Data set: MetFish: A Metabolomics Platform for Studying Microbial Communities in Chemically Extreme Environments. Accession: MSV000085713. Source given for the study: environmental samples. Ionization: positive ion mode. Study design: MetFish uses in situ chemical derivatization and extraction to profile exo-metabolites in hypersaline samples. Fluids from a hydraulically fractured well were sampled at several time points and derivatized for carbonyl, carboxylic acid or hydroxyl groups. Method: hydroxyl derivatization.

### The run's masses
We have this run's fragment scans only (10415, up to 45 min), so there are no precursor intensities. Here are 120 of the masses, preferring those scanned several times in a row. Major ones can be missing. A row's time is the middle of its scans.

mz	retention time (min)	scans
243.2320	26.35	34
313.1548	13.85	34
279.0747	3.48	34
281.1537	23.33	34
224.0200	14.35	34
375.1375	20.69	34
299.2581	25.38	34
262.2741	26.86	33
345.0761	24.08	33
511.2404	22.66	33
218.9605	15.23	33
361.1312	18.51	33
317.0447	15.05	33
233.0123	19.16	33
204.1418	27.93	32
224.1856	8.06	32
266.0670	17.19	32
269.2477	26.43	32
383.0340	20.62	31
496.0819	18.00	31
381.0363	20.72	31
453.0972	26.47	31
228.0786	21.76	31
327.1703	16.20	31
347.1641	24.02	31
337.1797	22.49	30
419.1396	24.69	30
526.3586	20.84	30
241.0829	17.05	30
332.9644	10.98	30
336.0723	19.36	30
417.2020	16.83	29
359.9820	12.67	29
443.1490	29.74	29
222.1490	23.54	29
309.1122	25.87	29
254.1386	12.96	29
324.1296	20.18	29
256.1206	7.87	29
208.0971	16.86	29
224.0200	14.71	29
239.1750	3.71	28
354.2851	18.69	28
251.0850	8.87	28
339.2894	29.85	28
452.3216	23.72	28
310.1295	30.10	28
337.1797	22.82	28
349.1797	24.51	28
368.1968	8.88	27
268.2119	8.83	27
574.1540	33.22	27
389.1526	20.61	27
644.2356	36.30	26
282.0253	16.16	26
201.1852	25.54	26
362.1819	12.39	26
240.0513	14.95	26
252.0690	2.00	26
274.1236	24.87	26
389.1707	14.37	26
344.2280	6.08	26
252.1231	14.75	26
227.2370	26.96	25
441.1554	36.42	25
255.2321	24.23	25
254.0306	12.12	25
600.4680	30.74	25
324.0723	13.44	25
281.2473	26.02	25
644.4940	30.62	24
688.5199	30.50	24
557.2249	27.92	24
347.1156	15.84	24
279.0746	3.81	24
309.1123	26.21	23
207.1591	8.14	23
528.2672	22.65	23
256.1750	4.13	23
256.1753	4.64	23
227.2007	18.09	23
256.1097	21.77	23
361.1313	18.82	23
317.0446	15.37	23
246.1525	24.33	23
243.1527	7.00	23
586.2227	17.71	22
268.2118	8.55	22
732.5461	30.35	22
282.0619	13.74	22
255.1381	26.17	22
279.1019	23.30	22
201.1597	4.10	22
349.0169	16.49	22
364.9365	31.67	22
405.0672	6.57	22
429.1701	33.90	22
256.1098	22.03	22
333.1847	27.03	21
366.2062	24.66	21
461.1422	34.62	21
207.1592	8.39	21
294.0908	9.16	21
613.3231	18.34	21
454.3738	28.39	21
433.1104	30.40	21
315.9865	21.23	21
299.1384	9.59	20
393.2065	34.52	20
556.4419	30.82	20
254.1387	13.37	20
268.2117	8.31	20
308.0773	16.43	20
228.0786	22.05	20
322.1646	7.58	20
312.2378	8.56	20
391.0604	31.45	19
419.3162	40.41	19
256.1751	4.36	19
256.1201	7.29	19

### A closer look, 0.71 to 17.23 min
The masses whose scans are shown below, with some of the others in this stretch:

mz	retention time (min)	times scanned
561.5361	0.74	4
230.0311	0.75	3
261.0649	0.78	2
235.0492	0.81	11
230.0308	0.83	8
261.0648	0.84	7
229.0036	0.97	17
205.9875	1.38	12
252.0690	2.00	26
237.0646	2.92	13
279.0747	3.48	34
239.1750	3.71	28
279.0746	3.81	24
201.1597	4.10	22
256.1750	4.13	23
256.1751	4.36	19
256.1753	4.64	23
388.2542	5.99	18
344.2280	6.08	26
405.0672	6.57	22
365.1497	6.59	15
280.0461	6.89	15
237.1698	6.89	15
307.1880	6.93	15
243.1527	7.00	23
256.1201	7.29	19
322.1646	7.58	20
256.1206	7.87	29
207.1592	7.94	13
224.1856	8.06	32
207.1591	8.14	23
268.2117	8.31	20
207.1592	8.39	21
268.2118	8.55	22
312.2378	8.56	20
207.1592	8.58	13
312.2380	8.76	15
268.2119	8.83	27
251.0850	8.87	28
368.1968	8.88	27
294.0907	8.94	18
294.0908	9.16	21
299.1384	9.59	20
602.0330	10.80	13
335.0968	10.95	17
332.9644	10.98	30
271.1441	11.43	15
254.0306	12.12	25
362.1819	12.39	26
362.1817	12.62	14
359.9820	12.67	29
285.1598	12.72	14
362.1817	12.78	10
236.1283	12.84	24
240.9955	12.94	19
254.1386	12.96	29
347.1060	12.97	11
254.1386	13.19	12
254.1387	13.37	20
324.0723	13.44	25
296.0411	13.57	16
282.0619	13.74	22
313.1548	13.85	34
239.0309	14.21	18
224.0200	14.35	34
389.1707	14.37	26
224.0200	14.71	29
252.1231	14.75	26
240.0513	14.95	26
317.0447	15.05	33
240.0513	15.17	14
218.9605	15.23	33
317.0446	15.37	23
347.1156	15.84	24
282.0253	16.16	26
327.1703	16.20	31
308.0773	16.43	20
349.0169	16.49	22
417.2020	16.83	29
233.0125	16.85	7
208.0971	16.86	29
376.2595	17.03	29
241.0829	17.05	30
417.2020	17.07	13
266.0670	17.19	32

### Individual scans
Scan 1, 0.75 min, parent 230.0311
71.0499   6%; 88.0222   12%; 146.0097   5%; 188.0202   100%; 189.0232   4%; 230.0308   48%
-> Best ion formula, uncertain: C9H12NO2S2+. Estimated probability 0.53.
Peaks: 71.0499: C4H7O+; 88.0222: C3H6NS+; 146.0097: C5H8NS2+ (C4H4O2 lost); 188.0202: C7H10NOS2+ (C2H2O lost); 230.0308: precursor
Chance of each structure for C9H11NO2S2 [M+H]+: CC(=O)C(C(C)=O)=C1SCC(=S)N1C (in silico), p=0.13; other, p=0.87

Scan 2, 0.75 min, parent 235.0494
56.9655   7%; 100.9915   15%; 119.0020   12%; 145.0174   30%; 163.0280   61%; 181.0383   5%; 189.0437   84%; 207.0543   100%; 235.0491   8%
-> Reads as metal adduct ion. Estimated probability 0.90.

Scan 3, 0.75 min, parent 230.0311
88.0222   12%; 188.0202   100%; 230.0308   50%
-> Best ion formula, uncertain: C9H12NO2S2+. Estimated probability 0.53.
Peaks: 88.0222: C3H6NS+; 188.0202: C7H10NOS2+ (C2H2O lost); 230.0308: precursor
Chance of each structure for C9H11NO2S2 [M+H]+: CC(=O)C(C(C)=O)=C1SCC(=S)N1C (in silico), p=0.13; other, p=0.87

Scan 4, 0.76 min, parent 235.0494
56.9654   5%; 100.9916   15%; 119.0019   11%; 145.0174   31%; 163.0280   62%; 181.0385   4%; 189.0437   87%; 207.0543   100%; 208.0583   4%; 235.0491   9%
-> Reads as metal adduct ion. Estimated probability 0.90.

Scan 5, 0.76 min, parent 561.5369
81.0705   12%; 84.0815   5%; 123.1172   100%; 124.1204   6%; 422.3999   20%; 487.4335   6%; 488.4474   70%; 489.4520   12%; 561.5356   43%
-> Best ion formula, uncertain: C36H69N2O2+. Estimated probability 0.51.
Peaks: 81.0705: C6H9+; 84.0815: C5H10N+; 123.1172: C9H15+; 488.4474: C32H58NO2+ (C4H11N lost); 561.5356: precursor

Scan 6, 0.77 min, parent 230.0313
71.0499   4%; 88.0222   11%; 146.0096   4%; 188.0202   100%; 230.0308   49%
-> Best ion formula, uncertain: C9H12NO2S2+. Estimated probability 0.53.
Peaks: 71.0499: C4H7O+; 88.0222: C3H6NS+; 146.0096: C5H8NS2+ (C4H4O2 lost); 188.0202: C7H10NOS2+ (C2H2O lost); 230.0308: precursor
Chance of each structure for C9H11NO2S2 [M+H]+: CC(=O)C(C(C)=O)=C1SCC(=S)N1C (in silico), p=0.13; other, p=0.87

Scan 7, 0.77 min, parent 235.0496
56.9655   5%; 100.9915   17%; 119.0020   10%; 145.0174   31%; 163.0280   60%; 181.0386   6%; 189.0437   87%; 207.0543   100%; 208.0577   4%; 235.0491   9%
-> Reads as metal adduct ion. Estimated probability 0.90.

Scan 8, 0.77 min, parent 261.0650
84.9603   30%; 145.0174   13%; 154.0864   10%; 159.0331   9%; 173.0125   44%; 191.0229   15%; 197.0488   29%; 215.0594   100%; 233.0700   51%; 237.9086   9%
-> Reads as metal adduct ion. Estimated probability 0.62.

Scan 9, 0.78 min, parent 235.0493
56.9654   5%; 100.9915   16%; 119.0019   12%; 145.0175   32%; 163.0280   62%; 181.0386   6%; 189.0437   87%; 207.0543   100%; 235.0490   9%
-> Reads as metal adduct ion. Estimated probability 0.90.

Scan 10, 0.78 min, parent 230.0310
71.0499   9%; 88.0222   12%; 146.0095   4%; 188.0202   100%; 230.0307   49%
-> Best ion formula, uncertain: C9H12NO2S2+. Estimated probability 0.53.
Peaks: 71.0499: C4H7O+; 88.0222: C3H6NS+; 146.0095: C5H8NS2+ (C4H4O2 lost); 188.0202: C7H10NOS2+ (C2H2O lost); 230.0307: precursor
Chance of each structure for C9H11NO2S2 [M+H]+: CC(=O)C(C(C)=O)=C1SCC(=S)N1C (in silico), p=0.13; other, p=0.87

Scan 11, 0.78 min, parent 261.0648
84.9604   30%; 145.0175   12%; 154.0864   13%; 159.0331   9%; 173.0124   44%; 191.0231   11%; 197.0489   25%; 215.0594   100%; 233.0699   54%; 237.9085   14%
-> Reads as metal adduct ion. Estimated probability 0.62.

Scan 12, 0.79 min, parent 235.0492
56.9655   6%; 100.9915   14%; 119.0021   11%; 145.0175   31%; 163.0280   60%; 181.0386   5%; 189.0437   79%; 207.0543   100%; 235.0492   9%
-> Reads as metal adduct ion. Estimated probability 0.90.

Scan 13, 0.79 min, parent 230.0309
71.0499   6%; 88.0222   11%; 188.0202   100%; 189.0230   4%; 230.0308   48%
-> Best ion formula, uncertain: C9H12NO2S2+. Estimated probability 0.53.
Peaks: 71.0499: C4H7O+; 88.0222: C3H6NS+; 188.0202: C7H10NOS2+ (C2H2O lost); 230.0308: precursor
Chance of each structure for C9H11NO2S2 [M+H]+: CC(=O)C(C(C)=O)=C1SCC(=S)N1C (in silico), p=0.13; other, p=0.87

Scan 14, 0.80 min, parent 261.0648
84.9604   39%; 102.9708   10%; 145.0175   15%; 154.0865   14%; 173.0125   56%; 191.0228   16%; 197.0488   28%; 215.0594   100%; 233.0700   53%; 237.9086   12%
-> Reads as metal adduct ion. Estimated probability 0.62.

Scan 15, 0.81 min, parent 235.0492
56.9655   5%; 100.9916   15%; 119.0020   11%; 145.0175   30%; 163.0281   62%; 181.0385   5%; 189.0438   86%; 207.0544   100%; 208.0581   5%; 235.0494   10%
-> Reads as metal adduct ion. Estimated probability 0.90.

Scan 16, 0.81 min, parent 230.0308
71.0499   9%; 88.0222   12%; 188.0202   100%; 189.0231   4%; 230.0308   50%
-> Best ion formula, uncertain: C9H12NO2S2+. Estimated probability 0.53.
Peaks: 71.0499: C4H7O+; 88.0222: C3H6NS+; 188.0202: C7H10NOS2+ (C2H2O lost); 230.0308: precursor
Chance of each structure for C9H11NO2S2 [M+H]+: CC(=O)C(C(C)=O)=C1SCC(=S)N1C (in silico), p=0.13; other, p=0.87

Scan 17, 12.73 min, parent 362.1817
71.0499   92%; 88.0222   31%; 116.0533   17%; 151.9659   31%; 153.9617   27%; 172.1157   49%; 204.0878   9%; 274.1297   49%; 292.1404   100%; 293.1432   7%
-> Small ions: 71.0499 C4H7O+. Ranked ion formulas (unconfirmed): C16H28NO8+ 0.20.

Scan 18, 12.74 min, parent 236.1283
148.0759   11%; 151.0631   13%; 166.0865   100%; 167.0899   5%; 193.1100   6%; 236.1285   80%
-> Ion C13H18NO3+, likely [M+H]+ of C13H17NO3; structure open. Estimated probability 0.76.
Peaks: 148.0759: C9H10NO+ (C4H8O2 lost); 151.0631: C8H9NO2+•; 166.0865: C9H12NO2+ (C4H6O lost); 236.1285: precursor
Chance of each structure for C13H17NO3 [M+H]+: CN(C)c1ccc(C(=O)OCC=CCO)cc1 (in silico), p=0.09; CC(=O)C(C)OC(=O)c1ccc(N(C)C)cc1 (in silico), p=0.03; other, p=0.88

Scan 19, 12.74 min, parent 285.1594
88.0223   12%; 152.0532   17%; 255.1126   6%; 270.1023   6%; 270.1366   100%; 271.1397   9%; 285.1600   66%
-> Ion C17H21N2O2+, likely [M+H]+ of C17H20N2O2; structure open.

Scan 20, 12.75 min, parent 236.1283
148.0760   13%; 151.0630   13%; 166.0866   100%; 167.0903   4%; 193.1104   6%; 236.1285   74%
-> Ion C13H18NO3+, likely [M+H]+ of C13H17NO3; structure open. Estimated probability 0.76.
Peaks: 148.0760: C9H10NO+ (C4H8O2 lost); 151.0630: C8H9NO2+•; 166.0866: C9H12NO2+ (C4H6O lost); 236.1285: precursor
Chance of each structure for C13H17NO3 [M+H]+: CN(C)c1ccc(C(=O)OCC=CCO)cc1 (in silico), p=0.09; CC(=O)C(C)OC(=O)c1ccc(N(C)C)cc1 (in silico), p=0.03; other, p=0.88

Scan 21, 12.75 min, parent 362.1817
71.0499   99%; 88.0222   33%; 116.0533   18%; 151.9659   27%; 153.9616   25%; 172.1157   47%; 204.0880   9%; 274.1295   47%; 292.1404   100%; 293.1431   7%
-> Small ions: 71.0499 C4H7O+. Ranked ion formulas (unconfirmed): C16H28NO8+ 0.21.

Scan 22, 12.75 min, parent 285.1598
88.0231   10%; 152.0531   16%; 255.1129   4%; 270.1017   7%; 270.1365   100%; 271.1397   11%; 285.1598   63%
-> Ion C17H21N2O2+, likely [M+H]+ of C17H20N2O2; structure open.

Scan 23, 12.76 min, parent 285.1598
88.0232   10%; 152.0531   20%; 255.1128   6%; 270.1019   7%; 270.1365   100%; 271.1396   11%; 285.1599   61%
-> Ion C17H21N2O2+, likely [M+H]+ of C17H20N2O2; structure open.

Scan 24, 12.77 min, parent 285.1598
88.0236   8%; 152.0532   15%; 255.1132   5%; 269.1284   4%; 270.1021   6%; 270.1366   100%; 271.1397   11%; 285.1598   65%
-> Best ion formula, uncertain: C17H21N2O2+. This spectrum alone may not be enough to confirm it.

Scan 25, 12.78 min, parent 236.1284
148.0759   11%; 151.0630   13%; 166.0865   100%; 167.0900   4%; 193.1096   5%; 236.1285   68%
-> Ion C13H18NO3+, likely [M+H]+ of C13H17NO3; structure open. Estimated probability 0.76.
Peaks: 148.0759: C9H10NO+ (C4H8O2 lost); 151.0630: C8H9NO2+•; 166.0865: C9H12NO2+ (C4H6O lost); 236.1285: precursor
Chance of each structure for C13H17NO3 [M+H]+: CN(C)c1ccc(C(=O)OCC=CCO)cc1 (in silico), p=0.09; CC(=O)C(C)OC(=O)c1ccc(N(C)C)cc1 (in silico), p=0.03; other, p=0.88

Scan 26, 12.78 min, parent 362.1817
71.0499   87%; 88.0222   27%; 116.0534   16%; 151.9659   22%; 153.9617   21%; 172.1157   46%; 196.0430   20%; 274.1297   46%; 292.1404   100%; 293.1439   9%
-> Small ions: 71.0499 C4H7O+. Ranked ion formulas (unconfirmed): C16H28NO8+ 0.21.

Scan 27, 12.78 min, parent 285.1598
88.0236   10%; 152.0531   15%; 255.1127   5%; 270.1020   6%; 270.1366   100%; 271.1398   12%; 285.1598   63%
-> Best ion formula, uncertain: C17H21N2O2+. This spectrum alone may not be enough to confirm it.

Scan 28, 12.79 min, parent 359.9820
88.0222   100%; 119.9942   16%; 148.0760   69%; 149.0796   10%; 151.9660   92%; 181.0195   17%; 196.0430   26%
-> Small ions: 148.0760 C9H10NO+. Ranked ion formulas (unconfirmed): C10H11NNaO8S2+ 0.16; C9H12Cl2N3O6S+ 0.14.

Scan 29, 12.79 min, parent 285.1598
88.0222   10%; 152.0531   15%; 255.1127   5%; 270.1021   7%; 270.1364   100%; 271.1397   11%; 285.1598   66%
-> Best ion formula, uncertain: C17H21N2O2+. This spectrum alone may not be enough to confirm it.

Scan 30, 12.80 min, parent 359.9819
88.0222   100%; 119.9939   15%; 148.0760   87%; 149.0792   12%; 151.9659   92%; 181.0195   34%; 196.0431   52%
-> Small ions: 148.0760 C9H10NO+. Ranked ion formulas (unconfirmed): C9H12Cl2N3O6S+ 0.25; C10H11NNaO8S2+ 0.16.

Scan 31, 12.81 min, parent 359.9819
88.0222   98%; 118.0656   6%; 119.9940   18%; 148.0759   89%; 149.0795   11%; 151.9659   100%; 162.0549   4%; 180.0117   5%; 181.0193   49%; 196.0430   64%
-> Small ions: 118.0656 C8H8N+. Ranked ion formulas (unconfirmed): C9H12Cl2N3O6S+ 0.24; C10H11NNaO8S2+ 0.10.

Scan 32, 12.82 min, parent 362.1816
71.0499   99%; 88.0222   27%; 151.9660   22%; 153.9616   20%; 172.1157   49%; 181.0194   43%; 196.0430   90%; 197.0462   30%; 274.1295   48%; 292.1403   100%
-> Small ions: 71.0499 C4H7O+.

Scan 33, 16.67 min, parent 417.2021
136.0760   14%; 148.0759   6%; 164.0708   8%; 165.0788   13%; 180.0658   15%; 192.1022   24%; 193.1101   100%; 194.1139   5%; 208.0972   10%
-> Small ions: 148.0759 C9H10NO+, 136.0760 C8H10NO+.

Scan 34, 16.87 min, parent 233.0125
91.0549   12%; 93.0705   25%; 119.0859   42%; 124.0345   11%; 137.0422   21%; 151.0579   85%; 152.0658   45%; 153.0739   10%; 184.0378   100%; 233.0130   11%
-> Small ions: 93.0705 C7H9+, 91.0549 C7H7+.

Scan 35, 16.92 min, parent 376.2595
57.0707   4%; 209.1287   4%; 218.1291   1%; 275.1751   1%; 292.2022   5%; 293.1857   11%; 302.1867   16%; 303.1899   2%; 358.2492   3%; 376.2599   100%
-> Composition C21H34N3O3+; not identified further.

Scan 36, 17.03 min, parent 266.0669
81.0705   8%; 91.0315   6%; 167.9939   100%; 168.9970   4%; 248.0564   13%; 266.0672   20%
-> Tentatively 2-(1,3-benzothiazol-2-ylsulfanyl)cyclohexan-1-ol, OC1CCCCC1Sc1nc2ccccc2s1 or a related isomer (C13H15NOS2, [M+H]+). Estimated probability 0.52.
Peaks: 81.0705: C6H9+; 167.9939: C7H6NS2+ (C6H10O lost); 266.0672: precursor
Chance of each structure for C13H15NOS2 [M+H]+: 2-(1,3-benzothiazol-2-ylsulfanyl)cyclohexan-1-ol, OC1CCCCC1Sc1nc2ccccc2s1, p=0.40; other, p=0.60

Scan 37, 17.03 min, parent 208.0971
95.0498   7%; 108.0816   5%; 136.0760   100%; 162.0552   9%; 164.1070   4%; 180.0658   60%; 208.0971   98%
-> Ion C11H14NO3+, likely [M+H]+ of C11H13NO3; structure open. Estimated probability 0.71.
Peaks: 95.0498: C6H7O+; 108.0816: C7H10N+; 136.0760: C8H10NO+ (C3H4O2 lost); 162.0552: C9H8NO2+ (C2H6O lost); 164.1070: C10H14NO+ (CO2 lost); 180.0658: C9H10NO3+ (C2H4 lost); 208.0971: precursor
Chance of each structure for C11H13NO3 [M+H]+: ethyl 4-[formyl(methyl)amino]benzoate, CCOC(=O)c1ccc(N(C)C=O)cc1, p=0.14; ethyl N-(4-formylphenyl)-N-methylcarbamate, CCOC(=O)N(C)c1ccc(C=O)cc1, p=0.04; other, p=0.82

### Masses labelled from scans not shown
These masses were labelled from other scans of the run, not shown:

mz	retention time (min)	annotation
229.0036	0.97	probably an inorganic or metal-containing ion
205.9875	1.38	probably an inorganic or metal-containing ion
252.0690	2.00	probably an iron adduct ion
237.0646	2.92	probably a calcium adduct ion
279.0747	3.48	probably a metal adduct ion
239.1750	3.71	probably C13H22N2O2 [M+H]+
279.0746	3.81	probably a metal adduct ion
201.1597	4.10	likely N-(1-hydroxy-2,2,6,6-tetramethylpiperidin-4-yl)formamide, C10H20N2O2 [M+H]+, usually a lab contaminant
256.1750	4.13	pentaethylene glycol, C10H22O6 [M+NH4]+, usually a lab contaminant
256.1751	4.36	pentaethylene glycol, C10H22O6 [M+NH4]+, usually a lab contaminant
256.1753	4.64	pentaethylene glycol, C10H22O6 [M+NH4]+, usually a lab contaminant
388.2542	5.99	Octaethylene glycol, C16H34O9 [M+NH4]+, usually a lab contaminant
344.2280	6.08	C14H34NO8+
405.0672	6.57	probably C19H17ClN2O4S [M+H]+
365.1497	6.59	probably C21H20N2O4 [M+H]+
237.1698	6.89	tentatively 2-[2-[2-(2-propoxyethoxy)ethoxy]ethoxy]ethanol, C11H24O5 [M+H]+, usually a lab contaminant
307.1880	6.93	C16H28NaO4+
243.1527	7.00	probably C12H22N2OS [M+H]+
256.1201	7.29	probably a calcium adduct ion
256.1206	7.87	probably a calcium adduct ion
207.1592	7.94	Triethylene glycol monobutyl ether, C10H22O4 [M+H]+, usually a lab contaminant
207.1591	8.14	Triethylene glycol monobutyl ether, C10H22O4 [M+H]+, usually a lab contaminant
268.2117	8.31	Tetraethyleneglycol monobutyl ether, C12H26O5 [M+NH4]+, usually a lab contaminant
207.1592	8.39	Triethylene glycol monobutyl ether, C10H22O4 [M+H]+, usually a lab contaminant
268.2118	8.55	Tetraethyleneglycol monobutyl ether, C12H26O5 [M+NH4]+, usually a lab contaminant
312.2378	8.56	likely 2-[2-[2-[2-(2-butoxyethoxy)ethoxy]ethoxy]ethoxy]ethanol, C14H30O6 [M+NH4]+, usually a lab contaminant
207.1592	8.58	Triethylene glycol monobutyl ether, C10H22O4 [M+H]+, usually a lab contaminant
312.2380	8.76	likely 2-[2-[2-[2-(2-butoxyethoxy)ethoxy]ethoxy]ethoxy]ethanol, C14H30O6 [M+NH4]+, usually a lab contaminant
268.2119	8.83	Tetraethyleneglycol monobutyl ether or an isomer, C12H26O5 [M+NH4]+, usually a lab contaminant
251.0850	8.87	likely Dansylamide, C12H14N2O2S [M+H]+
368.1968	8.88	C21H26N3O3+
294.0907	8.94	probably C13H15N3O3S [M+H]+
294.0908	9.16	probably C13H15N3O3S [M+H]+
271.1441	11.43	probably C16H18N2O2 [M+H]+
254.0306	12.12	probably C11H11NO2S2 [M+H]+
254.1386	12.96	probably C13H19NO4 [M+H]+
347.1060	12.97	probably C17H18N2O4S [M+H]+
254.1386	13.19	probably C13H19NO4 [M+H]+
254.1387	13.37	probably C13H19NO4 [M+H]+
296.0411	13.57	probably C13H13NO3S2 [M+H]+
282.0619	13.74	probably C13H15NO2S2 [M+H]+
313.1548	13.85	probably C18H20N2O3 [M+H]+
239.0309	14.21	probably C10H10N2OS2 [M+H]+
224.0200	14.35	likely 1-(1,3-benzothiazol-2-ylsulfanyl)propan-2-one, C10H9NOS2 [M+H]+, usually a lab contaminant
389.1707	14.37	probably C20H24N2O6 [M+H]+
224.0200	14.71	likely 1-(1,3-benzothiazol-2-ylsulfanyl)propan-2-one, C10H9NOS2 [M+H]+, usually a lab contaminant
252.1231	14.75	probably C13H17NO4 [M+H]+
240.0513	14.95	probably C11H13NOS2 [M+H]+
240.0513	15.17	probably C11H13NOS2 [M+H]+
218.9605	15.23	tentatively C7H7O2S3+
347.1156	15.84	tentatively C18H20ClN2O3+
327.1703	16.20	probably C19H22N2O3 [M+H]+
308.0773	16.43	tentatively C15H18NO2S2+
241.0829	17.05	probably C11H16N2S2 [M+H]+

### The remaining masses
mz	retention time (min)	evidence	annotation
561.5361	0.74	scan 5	tentatively C36H69N2O2+
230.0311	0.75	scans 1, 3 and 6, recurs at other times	tentatively C9H12NO2S2+ (perhaps background, or a peak's tail)
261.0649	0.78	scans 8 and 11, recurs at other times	probably a metal adduct ion (perhaps background, or a peak's tail)
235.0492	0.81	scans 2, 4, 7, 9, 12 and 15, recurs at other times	probably a metal adduct ion (perhaps background, or a peak's tail)
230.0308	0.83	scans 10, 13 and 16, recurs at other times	tentatively C9H12NO2S2+ (perhaps background, or a peak's tail)
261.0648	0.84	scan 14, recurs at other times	probably a metal adduct ion (perhaps background, or a peak's tail)
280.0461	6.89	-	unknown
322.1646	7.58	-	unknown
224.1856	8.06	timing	probably [M+NH4]+ of the molecule that gives 207.1591 (Triethylene glycol monobutyl ether), usually a lab contaminant
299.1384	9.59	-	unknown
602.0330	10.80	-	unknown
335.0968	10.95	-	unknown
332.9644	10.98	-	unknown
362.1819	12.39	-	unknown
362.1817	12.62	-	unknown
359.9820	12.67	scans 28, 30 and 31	unknown
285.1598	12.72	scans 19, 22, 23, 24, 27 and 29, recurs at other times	probably C17H20N2O2 [M+H]+ (perhaps background, or a peak's tail)
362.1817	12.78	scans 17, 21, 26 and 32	unknown
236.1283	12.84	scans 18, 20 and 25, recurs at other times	probably C13H17NO3 [M+H]+ (perhaps background, or a peak's tail)
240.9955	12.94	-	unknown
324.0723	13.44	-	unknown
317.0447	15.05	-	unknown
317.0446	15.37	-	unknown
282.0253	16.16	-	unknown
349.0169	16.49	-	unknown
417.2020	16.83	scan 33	unknown
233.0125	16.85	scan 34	unknown
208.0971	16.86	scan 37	probably C11H13NO3 [M+H]+
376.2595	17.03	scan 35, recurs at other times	probably C21H34N3O3+ (perhaps background, or a peak's tail)
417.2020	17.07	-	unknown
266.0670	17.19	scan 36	tentatively 2-(1,3-benzothiazol-2-ylsulfanyl)cyclohexan-1-ol or an isomer, C13H15NOS2 [M+H]+, usually a lab contaminant

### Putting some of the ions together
- At 8.14 min, 2 masses probably come from one molecule, Triethylene glycol monobutyl ether (C10H22O4), usually a lab contaminant: 207.1591 [M+H]+ and 224.1856 [M+NH4]+.